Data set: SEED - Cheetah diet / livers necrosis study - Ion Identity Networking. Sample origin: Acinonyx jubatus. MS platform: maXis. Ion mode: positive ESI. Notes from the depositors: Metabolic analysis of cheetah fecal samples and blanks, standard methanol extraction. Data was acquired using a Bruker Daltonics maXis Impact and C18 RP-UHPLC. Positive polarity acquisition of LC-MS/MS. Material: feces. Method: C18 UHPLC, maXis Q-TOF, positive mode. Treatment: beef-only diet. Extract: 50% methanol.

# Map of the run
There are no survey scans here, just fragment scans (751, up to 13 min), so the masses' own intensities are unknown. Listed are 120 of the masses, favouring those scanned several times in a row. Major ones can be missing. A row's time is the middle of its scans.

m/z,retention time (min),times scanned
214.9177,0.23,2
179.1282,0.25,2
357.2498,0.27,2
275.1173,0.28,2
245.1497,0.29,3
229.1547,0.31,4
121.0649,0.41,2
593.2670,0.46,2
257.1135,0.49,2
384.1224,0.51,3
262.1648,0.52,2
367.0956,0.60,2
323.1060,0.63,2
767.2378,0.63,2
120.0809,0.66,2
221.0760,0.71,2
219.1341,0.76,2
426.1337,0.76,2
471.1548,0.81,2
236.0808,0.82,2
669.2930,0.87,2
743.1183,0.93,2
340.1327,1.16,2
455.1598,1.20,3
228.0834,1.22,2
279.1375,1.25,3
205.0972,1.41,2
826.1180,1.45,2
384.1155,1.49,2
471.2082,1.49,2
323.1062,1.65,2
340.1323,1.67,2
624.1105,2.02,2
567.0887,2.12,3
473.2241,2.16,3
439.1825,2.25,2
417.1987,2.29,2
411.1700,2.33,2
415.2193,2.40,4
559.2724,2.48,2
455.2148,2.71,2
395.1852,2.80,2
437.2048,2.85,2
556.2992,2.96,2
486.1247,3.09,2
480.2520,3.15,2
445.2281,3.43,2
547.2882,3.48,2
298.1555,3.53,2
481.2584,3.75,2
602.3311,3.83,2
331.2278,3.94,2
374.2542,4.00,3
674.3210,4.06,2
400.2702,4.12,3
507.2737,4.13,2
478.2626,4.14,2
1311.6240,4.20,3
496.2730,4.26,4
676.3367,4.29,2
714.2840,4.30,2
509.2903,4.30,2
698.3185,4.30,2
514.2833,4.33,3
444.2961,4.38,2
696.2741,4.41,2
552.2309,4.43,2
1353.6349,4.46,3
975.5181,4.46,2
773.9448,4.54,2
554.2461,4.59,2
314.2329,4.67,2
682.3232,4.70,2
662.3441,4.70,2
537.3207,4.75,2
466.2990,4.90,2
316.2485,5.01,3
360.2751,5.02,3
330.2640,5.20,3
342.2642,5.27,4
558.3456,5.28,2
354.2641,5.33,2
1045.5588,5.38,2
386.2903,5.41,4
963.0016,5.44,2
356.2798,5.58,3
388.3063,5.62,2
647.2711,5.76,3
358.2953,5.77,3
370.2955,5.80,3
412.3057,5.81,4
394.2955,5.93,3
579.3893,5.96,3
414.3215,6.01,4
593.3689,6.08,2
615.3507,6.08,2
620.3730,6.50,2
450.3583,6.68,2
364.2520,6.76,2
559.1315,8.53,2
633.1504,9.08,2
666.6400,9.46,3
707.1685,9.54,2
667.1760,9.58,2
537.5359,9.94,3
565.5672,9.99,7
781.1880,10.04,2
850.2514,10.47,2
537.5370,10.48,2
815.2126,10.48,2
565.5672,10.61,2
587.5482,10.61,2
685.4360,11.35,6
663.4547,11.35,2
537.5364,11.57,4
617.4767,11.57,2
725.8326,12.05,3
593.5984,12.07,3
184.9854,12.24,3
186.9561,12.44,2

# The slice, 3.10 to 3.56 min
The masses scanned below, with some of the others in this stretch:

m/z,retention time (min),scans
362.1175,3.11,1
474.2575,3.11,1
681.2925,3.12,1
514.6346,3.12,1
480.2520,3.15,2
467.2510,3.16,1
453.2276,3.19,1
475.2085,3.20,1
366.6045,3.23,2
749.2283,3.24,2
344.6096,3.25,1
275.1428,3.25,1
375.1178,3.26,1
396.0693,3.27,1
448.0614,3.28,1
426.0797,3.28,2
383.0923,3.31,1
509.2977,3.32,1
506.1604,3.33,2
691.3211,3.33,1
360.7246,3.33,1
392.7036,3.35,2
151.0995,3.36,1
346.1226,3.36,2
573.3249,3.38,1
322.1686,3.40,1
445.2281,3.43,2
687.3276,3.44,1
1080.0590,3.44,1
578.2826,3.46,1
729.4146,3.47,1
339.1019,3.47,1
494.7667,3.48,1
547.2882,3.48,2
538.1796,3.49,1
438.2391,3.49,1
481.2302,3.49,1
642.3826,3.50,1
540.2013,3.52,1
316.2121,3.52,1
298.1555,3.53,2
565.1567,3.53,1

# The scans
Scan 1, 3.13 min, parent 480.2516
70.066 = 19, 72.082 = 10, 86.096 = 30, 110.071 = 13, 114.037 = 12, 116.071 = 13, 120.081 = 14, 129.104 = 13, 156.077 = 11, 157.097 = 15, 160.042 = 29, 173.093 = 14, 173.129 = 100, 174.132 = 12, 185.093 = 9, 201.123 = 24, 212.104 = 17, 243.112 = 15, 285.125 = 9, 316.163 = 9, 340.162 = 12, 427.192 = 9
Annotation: Low-mass fragments fit 173.129 C8H17N2O2+, 156.077 C6H10N3O2+, 120.081 C8H10N+, 116.071 C5H10NO2+, 86.096 C5H12N+. Commonly read as 86.096 (leucine or isoleucine immonium), though other structures fit. No formula scored well. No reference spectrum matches.

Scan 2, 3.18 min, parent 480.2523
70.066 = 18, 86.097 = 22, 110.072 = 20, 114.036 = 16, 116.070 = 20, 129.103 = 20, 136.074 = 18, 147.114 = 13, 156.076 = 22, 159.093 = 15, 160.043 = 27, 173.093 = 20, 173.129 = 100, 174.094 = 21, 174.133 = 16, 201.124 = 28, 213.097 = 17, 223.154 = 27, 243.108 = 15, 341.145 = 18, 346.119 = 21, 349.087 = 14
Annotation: Low-mass fragments fit 173.129 C8H17N2O2+, 173.093 C7H13N2O3+. No formula scored well. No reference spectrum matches.

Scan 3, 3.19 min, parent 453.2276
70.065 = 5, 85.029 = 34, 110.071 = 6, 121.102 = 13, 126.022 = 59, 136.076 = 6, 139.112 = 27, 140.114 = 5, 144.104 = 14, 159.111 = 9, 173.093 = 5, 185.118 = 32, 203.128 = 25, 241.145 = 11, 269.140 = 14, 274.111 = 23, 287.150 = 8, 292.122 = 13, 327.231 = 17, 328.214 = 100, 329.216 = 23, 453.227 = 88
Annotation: Peaks explained: 185.118 C10H17O3+, 139.112 C9H15O+, 126.022 C2H8NO3S+, 85.029 C4H5O2+. Likely formula C19H36N2O8S ([M+H]+, ion C19H37N2O8S+). Confidence 0.89.
Chance of each structure for C19H36N2O8S [M+H]+: C[N+](C)(C)CC(CC(=O)[O-])OC(=O)CCCCCCCCC(=O)NCCS(=O)(=O)O (in silico): 21%; something else: 79%

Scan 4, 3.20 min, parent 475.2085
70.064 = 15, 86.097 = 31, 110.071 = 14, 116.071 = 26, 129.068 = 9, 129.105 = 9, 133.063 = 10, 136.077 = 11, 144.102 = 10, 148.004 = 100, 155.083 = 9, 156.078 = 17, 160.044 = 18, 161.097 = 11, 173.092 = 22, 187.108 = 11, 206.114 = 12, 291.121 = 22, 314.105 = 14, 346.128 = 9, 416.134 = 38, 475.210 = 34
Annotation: Elutes with scan 3, and the two masses fit one molecule, C19H36N2O8S, as [M+H]+ there and [M+Na]+ here. The ion is then C19H36N2NaO8S+.
Chance of each structure for C19H36N2O8S [M+Na]+: C[N+](C)(C)CC(CC(=O)[O-])OC(=O)CCCCCCCCC(=O)NCCS(=O)(=O)O (in silico): 18%; something else: 82%

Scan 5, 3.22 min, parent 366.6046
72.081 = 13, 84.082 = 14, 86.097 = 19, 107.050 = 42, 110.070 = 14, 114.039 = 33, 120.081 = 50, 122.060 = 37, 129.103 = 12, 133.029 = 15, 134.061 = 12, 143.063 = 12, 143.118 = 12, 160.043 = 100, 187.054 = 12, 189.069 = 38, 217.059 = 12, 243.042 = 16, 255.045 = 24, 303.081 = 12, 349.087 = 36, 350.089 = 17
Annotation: Low-mass fragments fit 129.103 C6H13N2O+, 120.081 C8H10N+, 107.050 C7H7O+, 86.097 C5H12N+, 72.081 C4H10N+. Commonly read as 120.081 (phenylalanine immonium), 86.097 (leucine or isoleucine immonium), though other structures fit. No formula scored well. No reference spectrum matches.

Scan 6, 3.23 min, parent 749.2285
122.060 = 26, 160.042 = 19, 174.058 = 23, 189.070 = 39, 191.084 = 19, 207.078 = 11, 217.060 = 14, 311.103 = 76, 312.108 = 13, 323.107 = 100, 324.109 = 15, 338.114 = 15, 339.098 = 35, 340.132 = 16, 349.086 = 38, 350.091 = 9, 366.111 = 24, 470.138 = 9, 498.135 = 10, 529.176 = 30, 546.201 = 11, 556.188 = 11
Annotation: Fragments: 174.058 C7H12NO2S+, 122.060 C7H8NO+. Likely formula C32H40N6O11S2 ([M+H]+, ion C32H41N6O11S2+). Confidence 0.89.
Chance of each structure for C32H40N6O11S2 [M+H]+: CC1(C)SC(C(NC(=O)C(NC(=O)C(NC(=O)C(N)c2ccc(O)cc2)C2NC(C(=O)O)C(C)(C)S2)c2ccc(O)cc2)C(=O)O)NC1C(=O)O: 35%; CC1(C)SC(CNC(=O)C(NC(=O)C(NC(=O)C(NC(=O)O)c2ccc(O)cc2)C2NC(C(=O)O)C(C)(C)S2)c2ccc(O)cc2)NC1C(=O)O (in silico): 6%; CC1(C)SC(CN(C(=O)O)C(=O)C(NC(=O)C(NC(=O)C(N)c2ccc(O)cc2)C2NC(C(=O)O)C(C)(C)S2)c2ccc(O)cc2)NC1C(=O)O (in silico): 3%; something else: 56%

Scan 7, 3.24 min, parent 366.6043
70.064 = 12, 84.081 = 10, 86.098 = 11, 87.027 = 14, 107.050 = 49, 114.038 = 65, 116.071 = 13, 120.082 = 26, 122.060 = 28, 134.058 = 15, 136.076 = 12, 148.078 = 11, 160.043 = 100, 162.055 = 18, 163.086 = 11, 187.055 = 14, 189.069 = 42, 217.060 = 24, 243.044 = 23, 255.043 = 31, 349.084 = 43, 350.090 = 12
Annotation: Low-mass fragments fit 136.076 C8H10NO+, 122.060 C7H8NO+, 116.071 C5H10NO2+, 107.050 C7H7O+, 84.081 C5H10N+. No formula scored well. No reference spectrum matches.

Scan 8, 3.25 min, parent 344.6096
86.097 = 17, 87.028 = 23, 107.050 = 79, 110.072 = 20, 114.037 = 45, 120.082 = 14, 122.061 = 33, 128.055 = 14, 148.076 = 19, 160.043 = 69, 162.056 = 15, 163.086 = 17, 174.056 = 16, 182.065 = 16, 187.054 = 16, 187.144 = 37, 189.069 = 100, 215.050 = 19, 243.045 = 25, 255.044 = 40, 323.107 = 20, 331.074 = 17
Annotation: Low-mass fragments fit 122.061 C7H8NO+, 110.072 C5H8N3+, 107.050 C7H7O+, 86.097 C5H12N+. Commonly read as 110.072 (histidine immonium), 86.097 (leucine or isoleucine immonium), though other structures fit. No formula scored well. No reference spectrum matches.

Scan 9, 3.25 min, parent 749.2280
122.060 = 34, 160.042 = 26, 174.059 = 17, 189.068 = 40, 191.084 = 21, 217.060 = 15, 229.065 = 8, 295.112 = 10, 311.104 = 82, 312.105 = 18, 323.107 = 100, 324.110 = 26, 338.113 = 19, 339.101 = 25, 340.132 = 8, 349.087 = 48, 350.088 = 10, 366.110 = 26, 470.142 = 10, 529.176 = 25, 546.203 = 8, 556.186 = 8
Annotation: Assigned product ions: 174.059 C7H12NO2S+, 122.060 C7H8NO+. Likely formula C32H40N6O11S2 ([M+H]+, ion C32H41N6O11S2+). Confidence 0.89.
Chance of each structure for C32H40N6O11S2 [M+H]+: CC1(C)SC(C(NC(=O)C(NC(=O)C(NC(=O)C(N)c2ccc(O)cc2)C2NC(C(=O)O)C(C)(C)S2)c2ccc(O)cc2)C(=O)O)NC1C(=O)O: 35%; CC1(C)SC(CNC(=O)C(NC(=O)C(NC(=O)C(NC(=O)O)c2ccc(O)cc2)C2NC(C(=O)O)C(C)(C)S2)c2ccc(O)cc2)NC1C(=O)O (in silico): 6%; CC1(C)SC(CN(C(=O)O)C(=O)C(NC(=O)C(NC(=O)C(N)c2ccc(O)cc2)C2NC(C(=O)O)C(C)(C)S2)c2ccc(O)cc2)NC1C(=O)O (in silico): 3%; something else: 56%

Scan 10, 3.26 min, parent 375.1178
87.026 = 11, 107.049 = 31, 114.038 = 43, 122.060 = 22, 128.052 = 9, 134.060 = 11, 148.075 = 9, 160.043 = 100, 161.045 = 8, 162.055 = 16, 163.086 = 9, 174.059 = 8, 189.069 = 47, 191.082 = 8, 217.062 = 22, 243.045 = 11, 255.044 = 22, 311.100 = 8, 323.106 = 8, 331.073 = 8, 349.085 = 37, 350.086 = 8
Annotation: Low-mass fragments fit 122.060 C7H8NO+, 107.049 C7H7O+. No formula scored well. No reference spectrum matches.

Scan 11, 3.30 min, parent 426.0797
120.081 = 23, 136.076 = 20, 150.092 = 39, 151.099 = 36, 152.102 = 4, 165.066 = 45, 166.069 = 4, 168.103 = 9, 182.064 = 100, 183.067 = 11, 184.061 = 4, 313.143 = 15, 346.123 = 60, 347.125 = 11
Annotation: Neutral losses: SO3 to 346.123. Assigned product ions: 346.123 C17H20N3O3S+, 182.064 C9H12NOS+, 165.066 C8H9N2O2+. Likely formula C17H19N3O6S2 ([M+H]+, ion C17H20N3O6S2+). Confidence 0.75.

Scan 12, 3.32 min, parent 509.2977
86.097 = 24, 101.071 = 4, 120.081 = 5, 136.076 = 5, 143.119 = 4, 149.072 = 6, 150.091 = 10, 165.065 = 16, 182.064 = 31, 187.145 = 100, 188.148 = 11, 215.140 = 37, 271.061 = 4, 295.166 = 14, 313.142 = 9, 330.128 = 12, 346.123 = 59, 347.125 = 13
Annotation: Assigned ions: 295.166 C15H23N2O4+, 215.140 C10H19N2O3+, 187.145 C9H19N2O2+, 165.065 C8H9N2O2+, 150.091 C9H12NO+, 86.097 C5H12N+. Likely formula C25H40N4O7 ([M+H]+, ion C25H41N4O7+). Confidence 0.88. Likely class: Polypeptides.

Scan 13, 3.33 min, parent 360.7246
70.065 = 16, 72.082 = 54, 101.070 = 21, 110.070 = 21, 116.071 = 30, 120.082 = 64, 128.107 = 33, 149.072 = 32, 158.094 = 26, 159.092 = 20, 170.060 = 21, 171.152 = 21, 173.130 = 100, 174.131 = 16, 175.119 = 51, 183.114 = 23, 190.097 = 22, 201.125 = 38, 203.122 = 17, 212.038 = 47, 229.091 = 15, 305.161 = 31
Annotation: Low-mass fragments fit 159.092 C10H11N2+, 116.071 C5H10NO2+. Commonly read as 159.092 (tryptophan immonium), though other structures fit. No formula scored well. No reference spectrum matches.

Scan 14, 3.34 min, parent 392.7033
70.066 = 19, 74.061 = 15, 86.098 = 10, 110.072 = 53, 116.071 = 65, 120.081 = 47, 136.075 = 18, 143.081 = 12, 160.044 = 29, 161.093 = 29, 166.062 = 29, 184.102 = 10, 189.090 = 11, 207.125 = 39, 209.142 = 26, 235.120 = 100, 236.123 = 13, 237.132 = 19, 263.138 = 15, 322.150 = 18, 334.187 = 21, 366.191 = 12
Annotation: Low-mass fragments fit 120.081 C8H10N+, 116.071 C5H10NO2+, 70.066 C4H8N+. Commonly read as 120.081 (phenylalanine immonium), 70.066 (proline immonium), though other structures fit. No formula scored well. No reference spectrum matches.

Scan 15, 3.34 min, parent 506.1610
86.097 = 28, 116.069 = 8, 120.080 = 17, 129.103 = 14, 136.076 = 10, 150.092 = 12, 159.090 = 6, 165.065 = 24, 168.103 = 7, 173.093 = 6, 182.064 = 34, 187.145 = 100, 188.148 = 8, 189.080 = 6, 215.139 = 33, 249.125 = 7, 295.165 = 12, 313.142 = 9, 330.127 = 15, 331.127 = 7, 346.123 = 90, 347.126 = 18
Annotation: Assigned ions: 346.123 C17H20N3O3S+, 215.139 C10H19N2O3+, 187.145 C9H19N2O2+, 182.064 C9H12NOS+, 120.080 C8H10N+, 86.097 C5H12N+. Tentative composition C23H28N3O8S+. Confidence 0.55.

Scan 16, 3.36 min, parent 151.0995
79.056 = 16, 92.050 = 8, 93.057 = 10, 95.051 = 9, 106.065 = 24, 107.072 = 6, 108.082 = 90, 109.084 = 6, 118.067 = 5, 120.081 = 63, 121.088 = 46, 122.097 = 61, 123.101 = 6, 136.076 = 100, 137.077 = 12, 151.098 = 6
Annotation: Low-mass fragments fit 136.076 C8H10NO+, 120.081 C8H10N+, 106.065 C7H8N+, 92.050 C6H6N+. Commonly read as 136.076 (tyrosine immonium), 120.081 (phenylalanine immonium), though other structures fit. No formula scored well. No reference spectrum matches.

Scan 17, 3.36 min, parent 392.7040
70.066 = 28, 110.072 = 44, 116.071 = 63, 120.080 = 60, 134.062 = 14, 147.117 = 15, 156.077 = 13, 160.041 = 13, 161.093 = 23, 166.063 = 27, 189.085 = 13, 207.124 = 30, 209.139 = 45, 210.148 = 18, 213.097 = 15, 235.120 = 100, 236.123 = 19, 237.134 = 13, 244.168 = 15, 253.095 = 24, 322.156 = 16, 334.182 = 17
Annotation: Low-mass fragments fit 156.077 C6H10N3O2+, 147.117 C11H15+, 116.071 C5H10NO2+, 70.066 C4H8N+. Commonly read as 70.066 (proline immonium), though other structures fit. No formula scored well. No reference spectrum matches.

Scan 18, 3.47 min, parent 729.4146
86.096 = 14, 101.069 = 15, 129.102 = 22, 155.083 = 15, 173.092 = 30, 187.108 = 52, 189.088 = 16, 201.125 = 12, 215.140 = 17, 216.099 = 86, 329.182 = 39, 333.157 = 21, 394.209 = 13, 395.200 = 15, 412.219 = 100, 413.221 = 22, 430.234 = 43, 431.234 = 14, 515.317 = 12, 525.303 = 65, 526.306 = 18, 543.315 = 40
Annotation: Peaks explained: 430.234 C23H32N3O5+, 216.099 C9H10N7+, 187.108 C8H15N2O3+. Tentative composition C32H57N8O11+. Confidence 0.69.

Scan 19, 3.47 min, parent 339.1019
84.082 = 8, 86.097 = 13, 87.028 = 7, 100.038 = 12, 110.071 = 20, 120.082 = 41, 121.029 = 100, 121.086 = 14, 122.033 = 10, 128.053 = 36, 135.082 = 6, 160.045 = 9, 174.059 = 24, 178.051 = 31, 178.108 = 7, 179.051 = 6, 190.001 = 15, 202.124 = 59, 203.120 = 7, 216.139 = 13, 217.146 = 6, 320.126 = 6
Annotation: Likely formula C15H18N2O5S ([M+H]+, ion C15H19N2O5S+). This scan alone may not settle the call. Confidence 0.79.
Chance of each structure for C15H18N2O5S [M+H]+: CC1(C)SC(CNC(=O)C(=O)c2ccc(O)cc2)NC1C(=O)O (in silico): 9%; CC1(C)SC(C(C=O)NC(=O)c2ccccc2O)NC1C(=O)O (in silico): 3%; something else: 88%

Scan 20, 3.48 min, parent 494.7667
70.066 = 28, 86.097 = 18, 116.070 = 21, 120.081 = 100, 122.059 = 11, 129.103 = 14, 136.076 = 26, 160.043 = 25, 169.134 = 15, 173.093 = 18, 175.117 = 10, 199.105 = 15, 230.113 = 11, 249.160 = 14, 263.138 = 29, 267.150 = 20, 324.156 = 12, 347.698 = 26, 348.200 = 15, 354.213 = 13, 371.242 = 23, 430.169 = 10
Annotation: Low-mass fragments fit 169.134 C9H17N2O+, 136.076 C8H10NO+, 120.081 C8H10N+, 116.070 C5H10NO2+, 86.097 C5H12N+. Commonly read as 136.076 (tyrosine immonium), 120.081 (phenylalanine immonium), 86.097 (leucine or isoleucine immonium), though other structures fit. No formula scored well. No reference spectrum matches.

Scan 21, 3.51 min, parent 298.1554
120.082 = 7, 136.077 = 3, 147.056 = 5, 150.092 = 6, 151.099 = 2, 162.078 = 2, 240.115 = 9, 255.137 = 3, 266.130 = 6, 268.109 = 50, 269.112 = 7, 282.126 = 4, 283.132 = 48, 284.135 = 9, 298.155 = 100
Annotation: Neutral losses: CH4O to 266.130. Assigned product ions: 268.109 C15H14N3O2+, 266.130 C16H16N3O+, 120.082 C8H10N+. [M+H]+ of C17H19N3O2; best candidate, uncertain: COc1ccc2nc(Cc3ncc(C)c(OC)c3C)[nH]c2c1. Confidence 0.52.
Chance of each structure for C17H19N3O2 [M+H]+: COc1ccc2nc(Cc3ncc(C)c(OC)c3C)[nH]c2c1: 52%; C=C1C(C)=C(OC)C(C)=CN1c1nc2ccc(OC)cc2[nH]1: 16%; COc1ccc2c(c1)=NC(C)(c1ncc(C)c(OC)c1C)N=2: 4%; something else: 28%

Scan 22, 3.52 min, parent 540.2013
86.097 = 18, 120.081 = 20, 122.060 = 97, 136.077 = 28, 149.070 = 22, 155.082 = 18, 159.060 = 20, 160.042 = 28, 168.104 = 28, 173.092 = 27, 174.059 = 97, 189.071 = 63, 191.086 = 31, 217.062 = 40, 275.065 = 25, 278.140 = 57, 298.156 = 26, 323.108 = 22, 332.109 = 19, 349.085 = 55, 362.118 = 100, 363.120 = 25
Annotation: Low-mass fragments fit 173.092 C7H13N2O3+, 155.082 C7H11N2O2+, 122.060 C7H8NO+, 120.081 C8H10N+, 86.097 C5H12N+. Commonly read as 120.081 (phenylalanine immonium), 86.097 (leucine or isoleucine immonium), though other structures fit. No formula scored well. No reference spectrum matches.

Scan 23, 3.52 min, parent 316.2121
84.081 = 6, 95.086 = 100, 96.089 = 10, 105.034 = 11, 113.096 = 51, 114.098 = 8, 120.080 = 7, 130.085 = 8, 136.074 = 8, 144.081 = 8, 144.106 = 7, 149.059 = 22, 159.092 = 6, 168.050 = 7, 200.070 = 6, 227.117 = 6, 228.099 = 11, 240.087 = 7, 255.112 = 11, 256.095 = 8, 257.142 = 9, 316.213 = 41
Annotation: Tentative composition C16H30NO5+. This spectrum alone may not be enough to confirm it. Confidence 0.73.

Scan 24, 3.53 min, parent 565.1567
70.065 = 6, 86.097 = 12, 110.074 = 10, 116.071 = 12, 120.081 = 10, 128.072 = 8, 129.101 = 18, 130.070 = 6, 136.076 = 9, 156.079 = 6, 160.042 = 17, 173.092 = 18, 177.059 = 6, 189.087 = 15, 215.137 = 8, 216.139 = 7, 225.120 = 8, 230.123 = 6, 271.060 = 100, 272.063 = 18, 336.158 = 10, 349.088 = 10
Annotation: Low-mass fragments fit 173.092 C7H13N2O3+, 136.076 C8H10NO+, 120.081 C8H10N+, 116.071 C5H10NO2+. No formula scored well. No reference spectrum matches.

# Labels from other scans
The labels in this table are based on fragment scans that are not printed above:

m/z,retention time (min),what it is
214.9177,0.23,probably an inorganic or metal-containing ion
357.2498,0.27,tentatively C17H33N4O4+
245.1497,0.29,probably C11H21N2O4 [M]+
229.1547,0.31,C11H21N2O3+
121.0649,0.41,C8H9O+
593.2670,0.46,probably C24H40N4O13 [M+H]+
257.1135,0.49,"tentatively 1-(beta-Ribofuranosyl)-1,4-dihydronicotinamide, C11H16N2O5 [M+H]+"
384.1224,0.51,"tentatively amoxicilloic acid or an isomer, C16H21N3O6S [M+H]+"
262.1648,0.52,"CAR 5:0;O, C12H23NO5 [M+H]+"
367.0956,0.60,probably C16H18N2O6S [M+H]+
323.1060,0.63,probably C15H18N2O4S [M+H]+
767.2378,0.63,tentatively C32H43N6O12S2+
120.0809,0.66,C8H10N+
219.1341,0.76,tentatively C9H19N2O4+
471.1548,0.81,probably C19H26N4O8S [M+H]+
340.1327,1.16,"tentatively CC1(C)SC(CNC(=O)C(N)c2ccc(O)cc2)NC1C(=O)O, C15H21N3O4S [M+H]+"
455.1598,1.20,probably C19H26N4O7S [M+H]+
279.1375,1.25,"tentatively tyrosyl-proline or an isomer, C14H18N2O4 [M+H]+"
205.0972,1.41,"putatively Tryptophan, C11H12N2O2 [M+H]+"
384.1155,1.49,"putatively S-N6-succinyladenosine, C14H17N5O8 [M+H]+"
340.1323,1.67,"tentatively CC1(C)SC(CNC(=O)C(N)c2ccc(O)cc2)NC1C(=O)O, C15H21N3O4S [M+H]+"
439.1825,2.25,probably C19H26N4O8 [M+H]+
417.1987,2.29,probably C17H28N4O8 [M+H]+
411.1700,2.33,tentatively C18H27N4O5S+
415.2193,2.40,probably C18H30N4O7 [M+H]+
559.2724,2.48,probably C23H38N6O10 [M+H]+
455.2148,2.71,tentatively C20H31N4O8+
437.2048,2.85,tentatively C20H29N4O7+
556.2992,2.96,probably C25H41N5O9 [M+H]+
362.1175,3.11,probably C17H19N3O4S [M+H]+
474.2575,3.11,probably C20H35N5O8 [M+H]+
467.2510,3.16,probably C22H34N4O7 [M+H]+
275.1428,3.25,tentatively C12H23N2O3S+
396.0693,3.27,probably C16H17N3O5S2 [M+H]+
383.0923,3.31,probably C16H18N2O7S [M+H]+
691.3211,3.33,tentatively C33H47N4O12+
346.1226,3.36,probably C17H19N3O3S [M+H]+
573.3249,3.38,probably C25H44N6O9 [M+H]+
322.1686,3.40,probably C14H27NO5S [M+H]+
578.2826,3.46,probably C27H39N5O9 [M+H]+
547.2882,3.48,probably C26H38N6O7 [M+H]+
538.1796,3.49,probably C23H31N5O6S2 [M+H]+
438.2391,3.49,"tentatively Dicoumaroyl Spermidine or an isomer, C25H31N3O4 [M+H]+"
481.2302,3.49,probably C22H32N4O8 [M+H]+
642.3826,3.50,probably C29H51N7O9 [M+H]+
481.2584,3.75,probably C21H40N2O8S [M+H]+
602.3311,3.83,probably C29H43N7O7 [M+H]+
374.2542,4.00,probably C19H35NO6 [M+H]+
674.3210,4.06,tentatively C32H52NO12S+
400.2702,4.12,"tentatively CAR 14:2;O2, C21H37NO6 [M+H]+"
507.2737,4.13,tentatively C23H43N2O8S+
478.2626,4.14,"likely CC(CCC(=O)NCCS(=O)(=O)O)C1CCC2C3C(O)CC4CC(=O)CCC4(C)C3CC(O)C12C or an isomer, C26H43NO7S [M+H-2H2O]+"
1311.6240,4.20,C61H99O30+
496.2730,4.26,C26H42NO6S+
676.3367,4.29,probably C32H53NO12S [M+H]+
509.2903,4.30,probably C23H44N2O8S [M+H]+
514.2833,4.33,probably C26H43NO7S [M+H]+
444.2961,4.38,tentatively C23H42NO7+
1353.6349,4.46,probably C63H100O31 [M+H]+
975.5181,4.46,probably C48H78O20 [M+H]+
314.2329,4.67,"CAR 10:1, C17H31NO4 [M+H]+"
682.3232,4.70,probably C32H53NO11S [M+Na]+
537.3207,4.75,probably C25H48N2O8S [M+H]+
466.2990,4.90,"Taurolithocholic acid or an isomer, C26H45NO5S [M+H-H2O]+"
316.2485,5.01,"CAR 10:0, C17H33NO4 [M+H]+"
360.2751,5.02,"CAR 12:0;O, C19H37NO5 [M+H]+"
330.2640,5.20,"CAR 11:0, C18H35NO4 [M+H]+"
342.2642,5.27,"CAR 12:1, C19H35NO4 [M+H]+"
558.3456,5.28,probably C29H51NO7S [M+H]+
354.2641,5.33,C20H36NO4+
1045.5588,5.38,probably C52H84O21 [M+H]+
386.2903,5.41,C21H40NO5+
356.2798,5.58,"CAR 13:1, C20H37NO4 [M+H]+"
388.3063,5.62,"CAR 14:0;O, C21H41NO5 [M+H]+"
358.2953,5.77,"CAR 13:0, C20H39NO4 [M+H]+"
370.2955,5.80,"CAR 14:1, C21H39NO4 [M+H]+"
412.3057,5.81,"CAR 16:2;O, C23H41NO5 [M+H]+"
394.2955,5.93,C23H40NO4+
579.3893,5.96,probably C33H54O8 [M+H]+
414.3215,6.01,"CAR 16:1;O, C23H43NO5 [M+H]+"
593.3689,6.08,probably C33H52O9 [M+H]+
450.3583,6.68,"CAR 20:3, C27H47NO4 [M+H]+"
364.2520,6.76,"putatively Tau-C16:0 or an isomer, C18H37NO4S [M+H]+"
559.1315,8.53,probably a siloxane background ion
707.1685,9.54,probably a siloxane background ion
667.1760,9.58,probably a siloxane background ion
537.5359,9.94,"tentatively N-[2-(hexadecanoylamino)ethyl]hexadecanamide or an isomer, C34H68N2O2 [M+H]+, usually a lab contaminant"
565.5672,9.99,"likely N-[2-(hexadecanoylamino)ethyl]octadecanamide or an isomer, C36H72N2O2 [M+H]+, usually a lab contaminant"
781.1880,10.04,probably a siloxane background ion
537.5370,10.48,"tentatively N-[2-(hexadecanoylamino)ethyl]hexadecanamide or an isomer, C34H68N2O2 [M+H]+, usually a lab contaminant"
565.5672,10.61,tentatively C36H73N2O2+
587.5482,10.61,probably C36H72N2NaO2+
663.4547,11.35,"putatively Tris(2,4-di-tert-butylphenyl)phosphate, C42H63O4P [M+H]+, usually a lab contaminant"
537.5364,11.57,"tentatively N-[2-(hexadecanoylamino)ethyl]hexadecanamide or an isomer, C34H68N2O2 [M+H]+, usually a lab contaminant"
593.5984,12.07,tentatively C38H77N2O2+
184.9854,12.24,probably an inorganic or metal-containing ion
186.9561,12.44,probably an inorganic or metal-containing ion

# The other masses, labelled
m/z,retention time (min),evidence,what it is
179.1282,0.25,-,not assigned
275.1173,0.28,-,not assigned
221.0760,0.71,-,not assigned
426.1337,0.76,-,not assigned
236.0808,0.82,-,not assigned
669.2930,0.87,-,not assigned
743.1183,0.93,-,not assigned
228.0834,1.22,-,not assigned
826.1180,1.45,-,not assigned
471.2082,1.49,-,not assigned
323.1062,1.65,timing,probably [M+H-NH3]+ of the molecule that gives 340.1323 (tentatively CC1(C)SC(CNC(=O)C(N)c2ccc(O)cc2)NC1C(=O)O)
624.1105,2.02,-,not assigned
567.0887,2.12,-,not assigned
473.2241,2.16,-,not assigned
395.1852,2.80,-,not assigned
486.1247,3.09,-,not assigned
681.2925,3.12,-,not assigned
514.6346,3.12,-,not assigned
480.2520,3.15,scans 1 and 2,not assigned
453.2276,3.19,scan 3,probably C19H36N2O8S [M+H]+
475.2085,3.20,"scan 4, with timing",probably [M+Na]+ of the molecule that gives 453.2276 (C19H36N2O8S)
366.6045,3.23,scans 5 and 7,not assigned
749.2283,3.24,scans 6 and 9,probably C32H40N6O11S2 [M+H]+
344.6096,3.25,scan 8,not assigned
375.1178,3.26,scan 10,not assigned
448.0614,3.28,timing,probably [M+Na]+ of the molecule that gives 426.0797 (C17H19N3O6S2)
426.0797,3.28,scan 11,probably C17H19N3O6S2 [M+H]+
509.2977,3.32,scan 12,probably C25H40N4O7 [M+H]+
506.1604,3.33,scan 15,tentatively C23H28N3O8S+
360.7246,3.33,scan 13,not assigned
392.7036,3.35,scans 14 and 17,not assigned
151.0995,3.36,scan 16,not assigned
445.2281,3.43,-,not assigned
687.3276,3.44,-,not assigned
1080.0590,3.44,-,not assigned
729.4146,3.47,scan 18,tentatively C32H57N8O11+
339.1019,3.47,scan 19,probably C15H18N2O5S [M+H]+
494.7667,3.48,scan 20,not assigned
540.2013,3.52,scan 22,not assigned
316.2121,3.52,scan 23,tentatively C16H30NO5+
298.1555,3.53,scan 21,"tentatively COc1ccc2nc(Cc3ncc(C)c(OC)c3C)[nH]c2c1, C17H19N3O2 [M+H]+"
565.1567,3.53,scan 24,not assigned
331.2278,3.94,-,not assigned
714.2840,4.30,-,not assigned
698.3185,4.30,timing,probably [M+Na]+ of the molecule that gives 676.3367 (C32H53NO12S)
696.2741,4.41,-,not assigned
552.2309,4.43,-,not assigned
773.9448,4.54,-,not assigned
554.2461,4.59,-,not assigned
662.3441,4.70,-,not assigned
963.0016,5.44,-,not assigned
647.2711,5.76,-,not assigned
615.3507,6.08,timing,probably [M+Na]+ of the molecule that gives 593.3689 (C33H52O9)
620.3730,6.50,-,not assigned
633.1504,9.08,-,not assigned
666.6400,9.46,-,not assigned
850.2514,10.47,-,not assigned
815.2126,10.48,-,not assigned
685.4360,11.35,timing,"probably [M+Na]+ of the molecule that gives 663.4547 (putatively Tris(2,4-di-tert-butylphenyl)phosphate), usually a lab contaminant"
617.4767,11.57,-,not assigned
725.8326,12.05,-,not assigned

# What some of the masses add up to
- At 1.67 min, 2 masses probably come from one molecule, tentatively CC1(C)SC(CNC(=O)C(N)c2ccc(O)cc2)NC1C(=O)O (C15H21N3O4S): 340.1323 [M+H]+ and 323.1062 [M+H-NH3]+.
- At 3.19 min, 2 masses probably come from one molecule, C19H36N2O8S: 453.2276 [M+H]+ and 475.2085 [M+Na]+.
- At 3.28 min, 2 masses probably come from one molecule, C17H19N3O6S2: 426.0797 [M+H]+ and 448.0614 [M+Na]+.
- At 4.29 min, 2 masses probably come from one molecule, C32H53NO12S: 676.3367 [M+H]+ and 698.3185 [M+Na]+.
- At 6.08 min, 2 masses probably come from one molecule, C33H52O9: 593.3689 [M+H]+ and 615.3507 [M+Na]+.
- At 11.35 min, 2 masses probably come from one molecule, putatively Tris(2,4-di-tert-butylphenyl)phosphate (C42H63O4P), usually a lab contaminant: 663.4547 [M+H]+ and 685.4360 [M+Na]+.